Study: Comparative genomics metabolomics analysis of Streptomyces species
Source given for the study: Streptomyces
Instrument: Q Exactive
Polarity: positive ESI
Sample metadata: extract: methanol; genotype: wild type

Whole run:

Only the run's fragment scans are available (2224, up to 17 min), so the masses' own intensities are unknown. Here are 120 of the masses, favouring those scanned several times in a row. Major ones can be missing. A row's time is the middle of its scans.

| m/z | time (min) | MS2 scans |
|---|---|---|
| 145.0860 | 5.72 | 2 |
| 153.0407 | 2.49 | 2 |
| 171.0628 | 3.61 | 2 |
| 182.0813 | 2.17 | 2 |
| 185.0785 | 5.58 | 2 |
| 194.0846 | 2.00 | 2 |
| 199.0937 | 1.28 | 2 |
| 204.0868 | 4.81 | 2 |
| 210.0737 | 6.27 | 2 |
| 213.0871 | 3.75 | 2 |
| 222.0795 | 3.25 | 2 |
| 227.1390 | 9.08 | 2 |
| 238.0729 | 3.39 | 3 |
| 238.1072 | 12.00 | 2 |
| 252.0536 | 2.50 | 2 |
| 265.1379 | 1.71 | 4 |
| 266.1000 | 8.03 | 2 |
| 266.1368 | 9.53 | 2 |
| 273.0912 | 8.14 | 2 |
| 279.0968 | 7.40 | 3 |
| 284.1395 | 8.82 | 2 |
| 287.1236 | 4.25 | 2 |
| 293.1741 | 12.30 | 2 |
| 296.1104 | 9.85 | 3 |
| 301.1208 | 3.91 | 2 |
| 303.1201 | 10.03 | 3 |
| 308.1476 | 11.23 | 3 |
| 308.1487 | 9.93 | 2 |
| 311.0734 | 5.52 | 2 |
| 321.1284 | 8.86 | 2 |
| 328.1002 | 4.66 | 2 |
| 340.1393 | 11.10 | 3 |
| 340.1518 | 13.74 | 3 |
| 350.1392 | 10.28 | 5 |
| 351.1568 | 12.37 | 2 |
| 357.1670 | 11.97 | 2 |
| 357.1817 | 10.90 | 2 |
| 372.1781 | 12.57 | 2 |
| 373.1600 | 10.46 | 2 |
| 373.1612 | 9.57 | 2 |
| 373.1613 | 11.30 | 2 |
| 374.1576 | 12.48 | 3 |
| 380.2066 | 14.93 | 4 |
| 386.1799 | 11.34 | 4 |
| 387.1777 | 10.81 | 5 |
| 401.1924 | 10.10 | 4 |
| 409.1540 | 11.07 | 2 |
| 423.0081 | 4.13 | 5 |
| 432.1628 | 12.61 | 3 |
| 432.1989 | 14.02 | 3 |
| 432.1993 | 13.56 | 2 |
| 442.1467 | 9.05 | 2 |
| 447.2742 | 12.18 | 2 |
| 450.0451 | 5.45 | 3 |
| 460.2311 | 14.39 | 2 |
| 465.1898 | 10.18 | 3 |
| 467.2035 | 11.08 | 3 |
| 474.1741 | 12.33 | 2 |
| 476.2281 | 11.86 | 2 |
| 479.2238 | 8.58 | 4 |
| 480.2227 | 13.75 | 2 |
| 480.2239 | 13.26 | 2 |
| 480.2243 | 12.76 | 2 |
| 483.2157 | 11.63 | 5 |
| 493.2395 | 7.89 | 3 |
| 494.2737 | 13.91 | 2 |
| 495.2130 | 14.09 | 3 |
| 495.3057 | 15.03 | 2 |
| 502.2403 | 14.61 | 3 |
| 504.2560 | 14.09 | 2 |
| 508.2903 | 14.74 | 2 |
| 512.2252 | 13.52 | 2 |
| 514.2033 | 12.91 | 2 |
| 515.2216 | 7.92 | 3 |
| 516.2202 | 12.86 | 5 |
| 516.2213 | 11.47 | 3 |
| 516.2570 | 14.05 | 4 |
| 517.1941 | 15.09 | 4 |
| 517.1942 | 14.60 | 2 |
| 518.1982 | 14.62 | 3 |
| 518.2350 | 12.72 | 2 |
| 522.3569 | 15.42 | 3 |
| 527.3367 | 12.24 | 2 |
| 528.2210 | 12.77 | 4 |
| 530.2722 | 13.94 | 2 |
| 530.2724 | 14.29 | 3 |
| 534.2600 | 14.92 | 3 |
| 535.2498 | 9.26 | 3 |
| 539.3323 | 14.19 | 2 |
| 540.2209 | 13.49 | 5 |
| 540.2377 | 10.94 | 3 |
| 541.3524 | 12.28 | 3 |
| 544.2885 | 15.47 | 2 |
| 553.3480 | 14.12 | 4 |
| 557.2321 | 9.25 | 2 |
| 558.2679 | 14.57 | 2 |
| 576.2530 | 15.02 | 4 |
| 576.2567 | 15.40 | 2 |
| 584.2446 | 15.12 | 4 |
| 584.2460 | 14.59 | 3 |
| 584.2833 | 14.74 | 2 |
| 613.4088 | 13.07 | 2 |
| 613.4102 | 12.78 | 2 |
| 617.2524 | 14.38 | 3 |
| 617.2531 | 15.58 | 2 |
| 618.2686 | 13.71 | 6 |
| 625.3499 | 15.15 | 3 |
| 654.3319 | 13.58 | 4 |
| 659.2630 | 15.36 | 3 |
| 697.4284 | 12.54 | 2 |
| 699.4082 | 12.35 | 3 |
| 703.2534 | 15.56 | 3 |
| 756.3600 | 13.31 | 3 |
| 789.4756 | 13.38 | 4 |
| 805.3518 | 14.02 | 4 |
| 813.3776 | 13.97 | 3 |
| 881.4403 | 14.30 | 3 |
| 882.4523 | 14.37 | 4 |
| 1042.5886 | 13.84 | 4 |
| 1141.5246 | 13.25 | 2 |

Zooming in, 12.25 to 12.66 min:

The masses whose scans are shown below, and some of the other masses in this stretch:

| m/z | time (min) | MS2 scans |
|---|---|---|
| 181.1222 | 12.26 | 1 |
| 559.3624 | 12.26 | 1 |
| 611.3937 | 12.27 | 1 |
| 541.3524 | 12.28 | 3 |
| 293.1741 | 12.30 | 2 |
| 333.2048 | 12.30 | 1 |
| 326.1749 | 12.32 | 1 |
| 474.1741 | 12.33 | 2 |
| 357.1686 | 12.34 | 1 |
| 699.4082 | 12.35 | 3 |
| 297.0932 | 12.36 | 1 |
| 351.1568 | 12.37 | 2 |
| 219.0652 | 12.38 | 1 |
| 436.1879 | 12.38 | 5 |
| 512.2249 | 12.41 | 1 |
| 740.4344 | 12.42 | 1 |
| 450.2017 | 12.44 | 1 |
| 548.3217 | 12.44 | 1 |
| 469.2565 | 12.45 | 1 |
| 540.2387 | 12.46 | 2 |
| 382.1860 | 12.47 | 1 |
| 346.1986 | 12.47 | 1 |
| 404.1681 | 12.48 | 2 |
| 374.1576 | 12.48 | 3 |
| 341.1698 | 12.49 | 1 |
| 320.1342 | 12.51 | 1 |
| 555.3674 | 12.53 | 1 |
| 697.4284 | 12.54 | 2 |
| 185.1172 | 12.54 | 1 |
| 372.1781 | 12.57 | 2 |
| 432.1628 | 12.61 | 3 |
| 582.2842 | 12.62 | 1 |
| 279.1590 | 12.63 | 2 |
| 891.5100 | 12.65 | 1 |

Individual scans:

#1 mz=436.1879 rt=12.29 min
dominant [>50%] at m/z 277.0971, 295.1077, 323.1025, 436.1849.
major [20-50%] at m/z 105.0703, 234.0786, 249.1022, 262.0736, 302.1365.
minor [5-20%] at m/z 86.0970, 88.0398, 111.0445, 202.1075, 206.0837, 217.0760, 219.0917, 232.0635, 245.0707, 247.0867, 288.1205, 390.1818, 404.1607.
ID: Fragments with one fitting formula: 111.0445 C6H7O2+, 105.0703 C8H9+, 88.0398 C3H6NO2+, 86.0970 C5H12N+. Candidate ion formulas, none certain: C24H26N3O5+, score 0.21.

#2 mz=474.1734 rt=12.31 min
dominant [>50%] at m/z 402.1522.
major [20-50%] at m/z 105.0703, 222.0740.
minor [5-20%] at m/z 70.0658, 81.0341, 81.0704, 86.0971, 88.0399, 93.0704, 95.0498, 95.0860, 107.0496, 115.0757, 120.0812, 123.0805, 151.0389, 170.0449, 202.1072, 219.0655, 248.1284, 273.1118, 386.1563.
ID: Fragments with one fitting formula: 151.0389 C8H7O3+, 123.0805 C8H11O+, 120.0812 C8H10N+, 115.0757 C6H11O2+, 107.0496 C7H7O+, 105.0703 C8H9+, 95.0860 C7H11+, 95.0498 C6H7O+, 93.0704 C7H9+, 88.0399 C3H6NO2+, 86.0971 C5H12N+, 81.0704 C6H9+, 81.0341 C5H5O+, 70.0658 C4H8N+. Candidate ion formulas, none certain: C22H29NNaO9+, score 0.31.

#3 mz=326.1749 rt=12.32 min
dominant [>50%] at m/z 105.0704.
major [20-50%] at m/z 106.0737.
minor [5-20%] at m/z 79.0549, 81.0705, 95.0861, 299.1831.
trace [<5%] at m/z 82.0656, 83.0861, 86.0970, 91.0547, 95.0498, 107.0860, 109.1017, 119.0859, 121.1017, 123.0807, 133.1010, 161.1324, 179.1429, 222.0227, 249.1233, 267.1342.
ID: Tentative composition C20H24NO3+. Confidence 0.80.
Peaks:
- 179.1429 C12H19O+
- 161.1324 C12H17+
- 133.1010 C10H13+
- 119.0859 C9H11+
- 109.1017 C8H13+
- 105.0704 C8H9+
- 95.0861 C7H11+
- 91.0547 C7H7+
- 81.0705 C6H9+
- 79.0549 C6H7+

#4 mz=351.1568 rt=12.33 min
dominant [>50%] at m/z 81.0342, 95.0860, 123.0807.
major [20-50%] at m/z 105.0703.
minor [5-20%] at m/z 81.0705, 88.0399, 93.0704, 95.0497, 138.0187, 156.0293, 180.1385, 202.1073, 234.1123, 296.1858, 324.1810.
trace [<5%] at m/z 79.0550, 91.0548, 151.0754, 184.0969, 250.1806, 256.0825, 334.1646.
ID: Fragments with one fitting formula: 156.0293 C6H6NO4+, 123.0807 C8H11O+, 105.0703 C8H9+, 95.0860 C7H11+, 95.0497 C6H7O+, 93.0704 C7H9+, 88.0399 C3H6NO2+, 81.0705 C6H9+, 81.0342 C5H5O+.

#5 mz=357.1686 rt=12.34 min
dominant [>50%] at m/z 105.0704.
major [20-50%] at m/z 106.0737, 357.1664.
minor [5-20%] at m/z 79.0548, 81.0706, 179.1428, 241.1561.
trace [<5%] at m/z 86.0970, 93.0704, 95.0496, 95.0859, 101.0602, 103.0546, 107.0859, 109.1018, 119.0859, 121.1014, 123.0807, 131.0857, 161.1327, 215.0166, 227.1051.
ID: Fragments with one fitting formula: 105.0704 C8H9+, 81.0706 C6H9+, 79.0548 C6H7+.

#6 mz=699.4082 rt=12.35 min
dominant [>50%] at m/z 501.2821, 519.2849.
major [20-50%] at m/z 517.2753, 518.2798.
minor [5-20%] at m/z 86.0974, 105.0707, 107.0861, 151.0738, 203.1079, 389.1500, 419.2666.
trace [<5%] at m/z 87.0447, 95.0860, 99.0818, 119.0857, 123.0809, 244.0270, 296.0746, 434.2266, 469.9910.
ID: C38H60NaO10+; most likely C38H60O10 as [M+Na]+. No structure assigned.

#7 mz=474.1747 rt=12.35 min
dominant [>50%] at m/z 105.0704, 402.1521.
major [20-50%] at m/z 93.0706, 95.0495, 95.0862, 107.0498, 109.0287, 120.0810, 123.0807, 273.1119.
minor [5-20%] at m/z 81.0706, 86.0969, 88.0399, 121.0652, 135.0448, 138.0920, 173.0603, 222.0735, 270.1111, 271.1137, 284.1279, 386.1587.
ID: Fragments with one fitting formula: 138.0920 C8H12NO+, 123.0807 C8H11O+, 121.0652 C8H9O+, 120.0810 C8H10N+, 109.0287 C6H5O2+, 107.0498 C7H7O+, 105.0704 C8H9+, 95.0862 C7H11+, 95.0495 C6H7O+, 93.0706 C7H9+, 88.0399 C3H6NO2+, 86.0969 C5H12N+, 81.0706 C6H9+.

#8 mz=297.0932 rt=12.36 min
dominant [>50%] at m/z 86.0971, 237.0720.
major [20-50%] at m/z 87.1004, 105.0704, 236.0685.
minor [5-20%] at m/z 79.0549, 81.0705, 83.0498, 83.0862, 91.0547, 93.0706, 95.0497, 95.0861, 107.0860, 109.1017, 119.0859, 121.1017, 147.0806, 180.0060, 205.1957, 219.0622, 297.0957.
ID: Mass differences fit C2H4O2 to 237.0720. Fragments with one fitting formula: 119.0859 C9H11+, 109.1017 C8H13+, 107.0860 C8H11+, 105.0704 C8H9+, 95.0861 C7H11+, 95.0497 C6H7O+, 93.0706 C7H9+, 91.0547 C7H7+, 86.0971 C5H12N+, 83.0862 C6H11+, 83.0498 C5H7O+, 81.0705 C6H9+, 79.0549 C6H7+.

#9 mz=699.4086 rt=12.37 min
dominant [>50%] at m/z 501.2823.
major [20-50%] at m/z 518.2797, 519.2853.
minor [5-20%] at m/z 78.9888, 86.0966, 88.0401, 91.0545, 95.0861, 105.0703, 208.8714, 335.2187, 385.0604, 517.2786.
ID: C38H60NaO10+; most likely C38H60O10 as [M+Na]+. No structure assigned. Confidence 0.84.
Peaks:
- 517.2786 C27H42NaO8+
- 501.2823 C27H42NaO7+
- 105.0703 C8H9+
- 95.0861 C7H11+
- 91.0545 C7H7+

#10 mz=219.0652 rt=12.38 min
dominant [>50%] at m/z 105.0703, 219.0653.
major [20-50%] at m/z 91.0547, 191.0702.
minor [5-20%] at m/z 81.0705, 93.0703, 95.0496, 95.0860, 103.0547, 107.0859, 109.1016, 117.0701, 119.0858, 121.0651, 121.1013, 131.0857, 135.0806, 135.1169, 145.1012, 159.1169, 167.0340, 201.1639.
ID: Ion formula C12H11O4+; adduct and structure open. Confidence 0.93.
Peaks:
- 219.0653 C12H11O4+ precursor
- 191.0702 C11H11O3+ loss of CO
- 167.0340 C8H7O4+ loss of C4H4
- 135.0806 C9H11O+ loss of C3O3
- 131.0857 C10H11+ loss of C2O4
- 121.0651 C8H9O+ loss of C4H2O3
- 119.0858 C9H11+ loss of C3O4
- 117.0701 C9H9+
- 105.0703 C8H9+
- 103.0547 C8H7+
- 95.0496 C6H7O+
- 91.0547 C7H7+

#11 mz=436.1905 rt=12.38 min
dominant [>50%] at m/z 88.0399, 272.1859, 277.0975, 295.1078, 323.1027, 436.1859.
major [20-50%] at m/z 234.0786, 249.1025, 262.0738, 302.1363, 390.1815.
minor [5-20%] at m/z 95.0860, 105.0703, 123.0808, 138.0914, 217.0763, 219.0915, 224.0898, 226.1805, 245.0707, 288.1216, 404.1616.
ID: Fragments with one fitting formula: 138.0914 C8H12NO+, 123.0808 C8H11O+, 105.0703 C8H9+, 95.0860 C7H11+, 88.0399 C3H6NO2+.

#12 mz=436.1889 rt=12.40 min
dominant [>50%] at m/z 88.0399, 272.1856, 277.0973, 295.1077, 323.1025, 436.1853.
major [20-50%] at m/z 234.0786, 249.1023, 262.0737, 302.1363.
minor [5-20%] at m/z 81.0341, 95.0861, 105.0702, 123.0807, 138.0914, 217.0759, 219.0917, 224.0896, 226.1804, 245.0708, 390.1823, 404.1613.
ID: Fragments with one fitting formula: 138.0914 C8H12NO+, 123.0807 C8H11O+, 105.0702 C8H9+, 95.0861 C7H11+, 88.0399 C3H6NO2+, 81.0341 C5H5O+.

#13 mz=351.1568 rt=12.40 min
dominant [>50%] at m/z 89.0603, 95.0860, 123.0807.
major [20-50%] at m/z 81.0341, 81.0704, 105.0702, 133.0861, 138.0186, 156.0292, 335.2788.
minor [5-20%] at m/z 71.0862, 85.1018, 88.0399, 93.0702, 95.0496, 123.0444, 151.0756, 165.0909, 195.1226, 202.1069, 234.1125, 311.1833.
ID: Fragments with one fitting formula: 133.0861 C6H13O3+, 123.0807 C8H11O+, 123.0444 C7H7O2+, 105.0702 C8H9+, 95.0860 C7H11+, 95.0496 C6H7O+, 93.0702 C7H9+, 89.0603 C4H9O2+, 88.0399 C3H6NO2+, 85.1018 C6H13+, 81.0704 C6H9+, 81.0341 C5H5O+, 71.0862 C5H11+.

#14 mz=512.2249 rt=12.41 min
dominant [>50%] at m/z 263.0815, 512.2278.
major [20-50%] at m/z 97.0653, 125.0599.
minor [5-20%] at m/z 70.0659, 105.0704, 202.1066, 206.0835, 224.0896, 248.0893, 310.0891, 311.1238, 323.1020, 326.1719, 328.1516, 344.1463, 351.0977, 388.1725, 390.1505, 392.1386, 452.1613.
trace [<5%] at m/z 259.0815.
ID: Fragments with one fitting formula: 125.0599 C7H9O2+, 105.0704 C8H9+, 97.0653 C6H9O+.

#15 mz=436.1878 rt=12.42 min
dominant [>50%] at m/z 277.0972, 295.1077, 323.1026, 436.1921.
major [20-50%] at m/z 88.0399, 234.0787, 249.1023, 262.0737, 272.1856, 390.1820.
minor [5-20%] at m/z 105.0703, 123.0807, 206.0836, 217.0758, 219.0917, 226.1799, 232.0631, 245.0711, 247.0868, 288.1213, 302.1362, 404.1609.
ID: Mass differences fit CH2O2 to 390.1820. Fragments with one fitting formula: 123.0807 C8H11O+, 105.0703 C8H9+, 88.0399 C3H6NO2+. Candidate ion formulas, none certain: C24H26N3O5+, score 0.28.

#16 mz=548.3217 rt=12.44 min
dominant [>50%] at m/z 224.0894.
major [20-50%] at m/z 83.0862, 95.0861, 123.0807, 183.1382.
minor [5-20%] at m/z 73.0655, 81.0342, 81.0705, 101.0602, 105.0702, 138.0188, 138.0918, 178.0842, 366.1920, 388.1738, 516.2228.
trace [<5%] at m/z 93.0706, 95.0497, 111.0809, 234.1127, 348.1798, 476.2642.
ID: Tentative composition C30H46NO8+. Confidence 0.60.
Peaks:
- 476.2642 C26H38NO7+ loss of C4H8O
- 366.1920 C19H28NO6+
- 234.1127 C13H16NO3+
- 183.1382 C11H19O2+
- 138.0918 C8H12NO+
- 138.0188 C6H4NO3+
- 123.0807 C8H11O+
- 111.0809 C7H11O+
- 105.0702 C8H9+
- 101.0602 C5H9O2+
- 95.0861 C7H11+
- 93.0706 C7H9+
- 83.0862 C6H11+
- 81.0705 C6H9+
- 81.0342 C5H5O+
- 73.0655 C4H9O+

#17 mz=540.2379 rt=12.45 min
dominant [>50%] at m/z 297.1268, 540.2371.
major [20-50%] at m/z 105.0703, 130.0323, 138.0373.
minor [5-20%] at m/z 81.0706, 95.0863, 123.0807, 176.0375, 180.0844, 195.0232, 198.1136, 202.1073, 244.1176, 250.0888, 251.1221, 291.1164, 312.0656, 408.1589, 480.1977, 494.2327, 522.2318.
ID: Mass differences fit CH2O2 to 494.2327. Candidate ion formulas, none certain: C25H38N3O8S+, score 0.65. If right, neutral C25H37N3O8S, [M+H]+. Assuming C25H38N3O8S+: assigned product ions: 494.2327 C24H36N3O6S+, 408.1589 C19H26N3O5S+, 312.0656 C12H14N3O5S+, 297.1268 C14H21N2O3S+, 291.1164 C15H19N2O2S+, 251.1221 C13H19N2OS+, 244.1176 C11H18NO5+, 202.1073 C9H16NO4+, 198.1136 C10H16NO3+, 180.0844 C10H14NS+, 176.0375 C6H10NO3S+, 138.0373 C7H8NS+, 130.0323 C5H8NOS+, 123.0807 C8H11O+, 105.0703 C8H9+, 95.0863 C7H11+, 81.0706 C6H9+.

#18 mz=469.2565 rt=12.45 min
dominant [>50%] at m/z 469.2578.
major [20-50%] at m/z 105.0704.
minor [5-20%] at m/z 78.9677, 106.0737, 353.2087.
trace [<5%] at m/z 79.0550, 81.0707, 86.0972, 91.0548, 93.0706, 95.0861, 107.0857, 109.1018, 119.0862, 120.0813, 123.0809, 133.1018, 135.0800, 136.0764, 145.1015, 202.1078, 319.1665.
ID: Tentative composition C26H38NaO6+. Confidence 0.81.
Peaks:
- 469.2578 C26H38NaO6+ precursor
- 353.2087 C21H30NaO3+
- 319.1665 C20H24NaO2+
- 145.1015 C11H13+
- 135.0800 C9H11O+
- 133.1018 C10H13+
- 123.0809 C8H11O+
- 119.0862 C9H11+
- 109.1018 C8H13+
- 107.0857 C8H11+
- 105.0704 C8H9+
- 95.0861 C7H11+
- 93.0706 C7H9+
- 91.0548 C7H7+
- 81.0707 C6H9+
- 79.0550 C6H7+

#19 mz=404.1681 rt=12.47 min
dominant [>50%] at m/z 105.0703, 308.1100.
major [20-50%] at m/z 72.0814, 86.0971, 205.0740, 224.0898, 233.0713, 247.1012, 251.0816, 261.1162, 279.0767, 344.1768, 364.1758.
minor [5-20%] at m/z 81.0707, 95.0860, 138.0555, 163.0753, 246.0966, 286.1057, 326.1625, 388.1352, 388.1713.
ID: Tentative composition C19H27NNaO7+. Another ion of the same compound would help confirm this. Confidence 0.77.
Peaks:
- 364.1758 C19H26NO6+ loss of HNaO
- 286.1057 C14H17NNaO4+
- 261.1162 C18H15NO+•
- 224.0898 C9H15NNaO4+
- 205.0740 C11H11NO3+•
- 163.0753 C10H11O2+
- 138.0555 C7H8NO2+
- 105.0703 C8H9+
- 95.0860 C7H11+
- 86.0971 C5H12N+
- 81.0707 C6H9+
- 72.0814 C4H10N+

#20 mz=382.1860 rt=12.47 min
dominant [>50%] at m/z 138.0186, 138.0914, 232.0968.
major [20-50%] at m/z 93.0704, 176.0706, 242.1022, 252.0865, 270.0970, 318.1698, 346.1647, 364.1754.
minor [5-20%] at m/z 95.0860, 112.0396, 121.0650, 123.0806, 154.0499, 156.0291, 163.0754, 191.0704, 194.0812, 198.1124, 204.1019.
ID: C19H28NO7+; most likely C19H27NO7 as [M+H]+. No structure assigned. Confidence 0.94.
Peaks:
- 364.1754 C19H26NO6+ loss of H2O
- 346.1647 C19H24NO5+ loss of 2 H2O
- 318.1698 C18H24NO4+ loss of CH2O2 + H2O
- 270.0970 C12H16NO6+
- 252.0865 C12H14NO5+
- 242.1022 C11H16NO5+
- 232.0968 C13H14NO3+
- 204.1019 C12H14NO2+
- 198.1124 C10H16NO3+
- 194.0812 C10H12NO3+
- 191.0704 C11H11O3+
- 176.0706 C10H10NO2+
- 163.0754 C10H11O2+
- 156.0291 C6H6NO4+
- 154.0499 C7H8NO3+
- 138.0914 C8H12NO+
- 138.0186 C6H4NO3+
- 123.0806 C8H11O+
- 121.0650 C8H9O+
- 112.0396 C5H6NO2+
- 95.0860 C7H11+
- 93.0704 C7H9+

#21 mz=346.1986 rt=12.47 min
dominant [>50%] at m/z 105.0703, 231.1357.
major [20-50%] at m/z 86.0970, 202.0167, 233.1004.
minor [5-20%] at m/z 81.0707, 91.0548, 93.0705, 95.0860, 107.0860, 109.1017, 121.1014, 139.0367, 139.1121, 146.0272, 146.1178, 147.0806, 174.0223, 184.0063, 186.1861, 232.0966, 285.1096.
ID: Fragments with one fitting formula: 146.1178 C7H16NO2+, 139.1121 C9H15O+, 121.1014 C9H13+, 109.1017 C8H13+, 107.0860 C8H11+, 105.0703 C8H9+, 95.0860 C7H11+, 93.0705 C7H9+, 91.0548 C7H7+, 86.0970 C5H12N+.

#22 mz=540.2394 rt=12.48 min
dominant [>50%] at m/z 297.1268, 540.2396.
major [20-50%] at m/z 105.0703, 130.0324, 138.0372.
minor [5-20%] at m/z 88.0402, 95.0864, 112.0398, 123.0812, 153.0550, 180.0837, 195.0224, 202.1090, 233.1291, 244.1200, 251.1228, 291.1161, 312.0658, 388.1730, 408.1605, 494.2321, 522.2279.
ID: Fragments with one fitting formula: 153.0550 C8H9O3+, 123.0812 C8H11O+, 112.0398 C5H6NO2+, 105.0703 C8H9+.

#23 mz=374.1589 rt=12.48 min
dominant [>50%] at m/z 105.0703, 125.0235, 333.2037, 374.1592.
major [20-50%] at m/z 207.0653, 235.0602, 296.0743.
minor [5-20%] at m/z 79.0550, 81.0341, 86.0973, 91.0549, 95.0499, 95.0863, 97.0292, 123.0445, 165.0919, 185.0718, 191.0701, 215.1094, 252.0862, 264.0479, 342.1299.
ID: Tentative composition C18H25NNaO6+. A better scan would help confirm this. Confidence 0.51.
Peaks:
- 374.1592 C18H25NNaO6+ precursor
- 264.0479 C10H11NNaO6+
- 235.0602 C12H11O5+
- 207.0653 C11H11O4+
- 191.0701 C11H11O3+
- 165.0919 C10H13O2+
- 125.0235 C6H5O3+
- 123.0445 C7H7O2+
- 105.0703 C8H9+
- 97.0292 C5H5O2+
- 95.0863 C7H11+
- 95.0499 C6H7O+
- 91.0549 C7H7+
- 86.0973 C5H12N+
- 81.0341 C5H5O+
- 79.0550 C6H7+

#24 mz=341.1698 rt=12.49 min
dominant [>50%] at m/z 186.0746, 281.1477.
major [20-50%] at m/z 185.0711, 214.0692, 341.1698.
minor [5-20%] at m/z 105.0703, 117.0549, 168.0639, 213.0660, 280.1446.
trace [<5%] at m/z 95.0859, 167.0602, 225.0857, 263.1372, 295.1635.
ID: Fragments with one fitting formula: 117.0549 C5H9O3+, 105.0703 C8H9+.

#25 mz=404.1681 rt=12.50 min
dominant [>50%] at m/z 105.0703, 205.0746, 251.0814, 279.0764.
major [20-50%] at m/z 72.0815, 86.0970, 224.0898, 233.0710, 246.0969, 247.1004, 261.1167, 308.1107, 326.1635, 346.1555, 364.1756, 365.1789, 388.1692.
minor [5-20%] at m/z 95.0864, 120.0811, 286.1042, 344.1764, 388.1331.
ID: Tentative composition C19H27NNaO7+. Another ion of the same compound would help confirm this. Confidence 0.82.
Peaks:
- 364.1756 C19H26NO6+ loss of HNaO
- 308.1107 C13H19NNaO6+ loss of C6H8O
- 247.1004 C17H13NO+•
- 246.0969 C10H16NO6+
- 224.0898 C9H15NNaO4+
- 205.0746 C11H11NO3+•
- 120.0811 C8H10N+
- 105.0703 C8H9+
- 95.0864 C7H11+
- 86.0970 C5H12N+
- 72.0815 C4H10N+

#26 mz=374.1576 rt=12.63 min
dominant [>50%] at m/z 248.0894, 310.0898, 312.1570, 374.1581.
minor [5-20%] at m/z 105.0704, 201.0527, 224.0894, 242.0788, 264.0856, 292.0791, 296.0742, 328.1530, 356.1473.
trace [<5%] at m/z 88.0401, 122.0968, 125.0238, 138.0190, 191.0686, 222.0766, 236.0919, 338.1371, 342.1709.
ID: Tentative composition C18H25NNaO6+. Confidence 0.82.
Peaks:
- 374.1581 C18H25NNaO6+ precursor
- 356.1473 C18H23NNaO5+ loss of H2O
- 328.1530 C17H23NNaO4+ loss of CH2O2
- 312.1570 C17H23NNaO3+ loss of CH2O3
- 292.0791 C12H15NNaO6+ loss of C6H10
- 264.0856 C11H15NNaO5+
- 248.0894 C11H15NNaO4+
- 242.0788 C12H13NNaO3+
- 236.0919 C12H14NO4+
- 224.0894 C9H15NNaO4+
- 201.0527 C10H10NaO3+
- 191.0686 C9H12NaO3+
- 138.0190 C6H4NO3+
- 125.0238 C6H5O3+
- 105.0704 C8H9+
- 88.0401 C3H6NO2+

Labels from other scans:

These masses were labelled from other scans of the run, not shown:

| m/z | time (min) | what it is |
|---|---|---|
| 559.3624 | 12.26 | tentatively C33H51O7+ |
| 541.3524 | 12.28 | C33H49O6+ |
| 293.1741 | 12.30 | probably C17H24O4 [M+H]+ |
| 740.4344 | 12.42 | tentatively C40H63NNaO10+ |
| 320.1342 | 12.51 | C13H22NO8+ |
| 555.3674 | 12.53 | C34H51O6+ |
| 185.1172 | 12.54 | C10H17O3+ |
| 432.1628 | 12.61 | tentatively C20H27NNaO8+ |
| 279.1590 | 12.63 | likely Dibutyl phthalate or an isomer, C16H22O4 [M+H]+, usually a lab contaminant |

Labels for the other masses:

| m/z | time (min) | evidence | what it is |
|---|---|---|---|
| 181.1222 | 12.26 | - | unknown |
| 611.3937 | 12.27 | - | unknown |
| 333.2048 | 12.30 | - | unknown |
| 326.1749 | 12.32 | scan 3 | tentatively C20H24NO3+ |
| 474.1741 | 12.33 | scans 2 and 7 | unknown |
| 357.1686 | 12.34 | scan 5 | unknown |
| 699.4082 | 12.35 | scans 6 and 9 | probably C38H60O10 [M+Na]+ |
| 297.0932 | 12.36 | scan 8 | unknown |
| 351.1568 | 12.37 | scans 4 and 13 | unknown |
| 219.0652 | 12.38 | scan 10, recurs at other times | C12H11O4+ (perhaps background, or a peak's tail) |
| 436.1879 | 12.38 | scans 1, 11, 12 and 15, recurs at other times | unknown (perhaps background, or a peak's tail) |
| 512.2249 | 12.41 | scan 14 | unknown |
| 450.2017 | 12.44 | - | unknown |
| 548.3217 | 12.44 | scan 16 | tentatively C30H46NO8+ |
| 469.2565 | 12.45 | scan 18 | tentatively C26H38NaO6+ |
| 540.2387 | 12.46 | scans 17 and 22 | unknown |
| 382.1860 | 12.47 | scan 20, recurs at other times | probably C19H27NO7 [M+H]+ (perhaps background, or a peak's tail) |
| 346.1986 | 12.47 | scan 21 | unknown |
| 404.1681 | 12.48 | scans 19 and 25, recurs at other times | tentatively C19H27NNaO7+ (perhaps background, or a peak's tail) |
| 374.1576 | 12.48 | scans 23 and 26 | tentatively C18H25NNaO6+ |
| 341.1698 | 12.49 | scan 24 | unknown |
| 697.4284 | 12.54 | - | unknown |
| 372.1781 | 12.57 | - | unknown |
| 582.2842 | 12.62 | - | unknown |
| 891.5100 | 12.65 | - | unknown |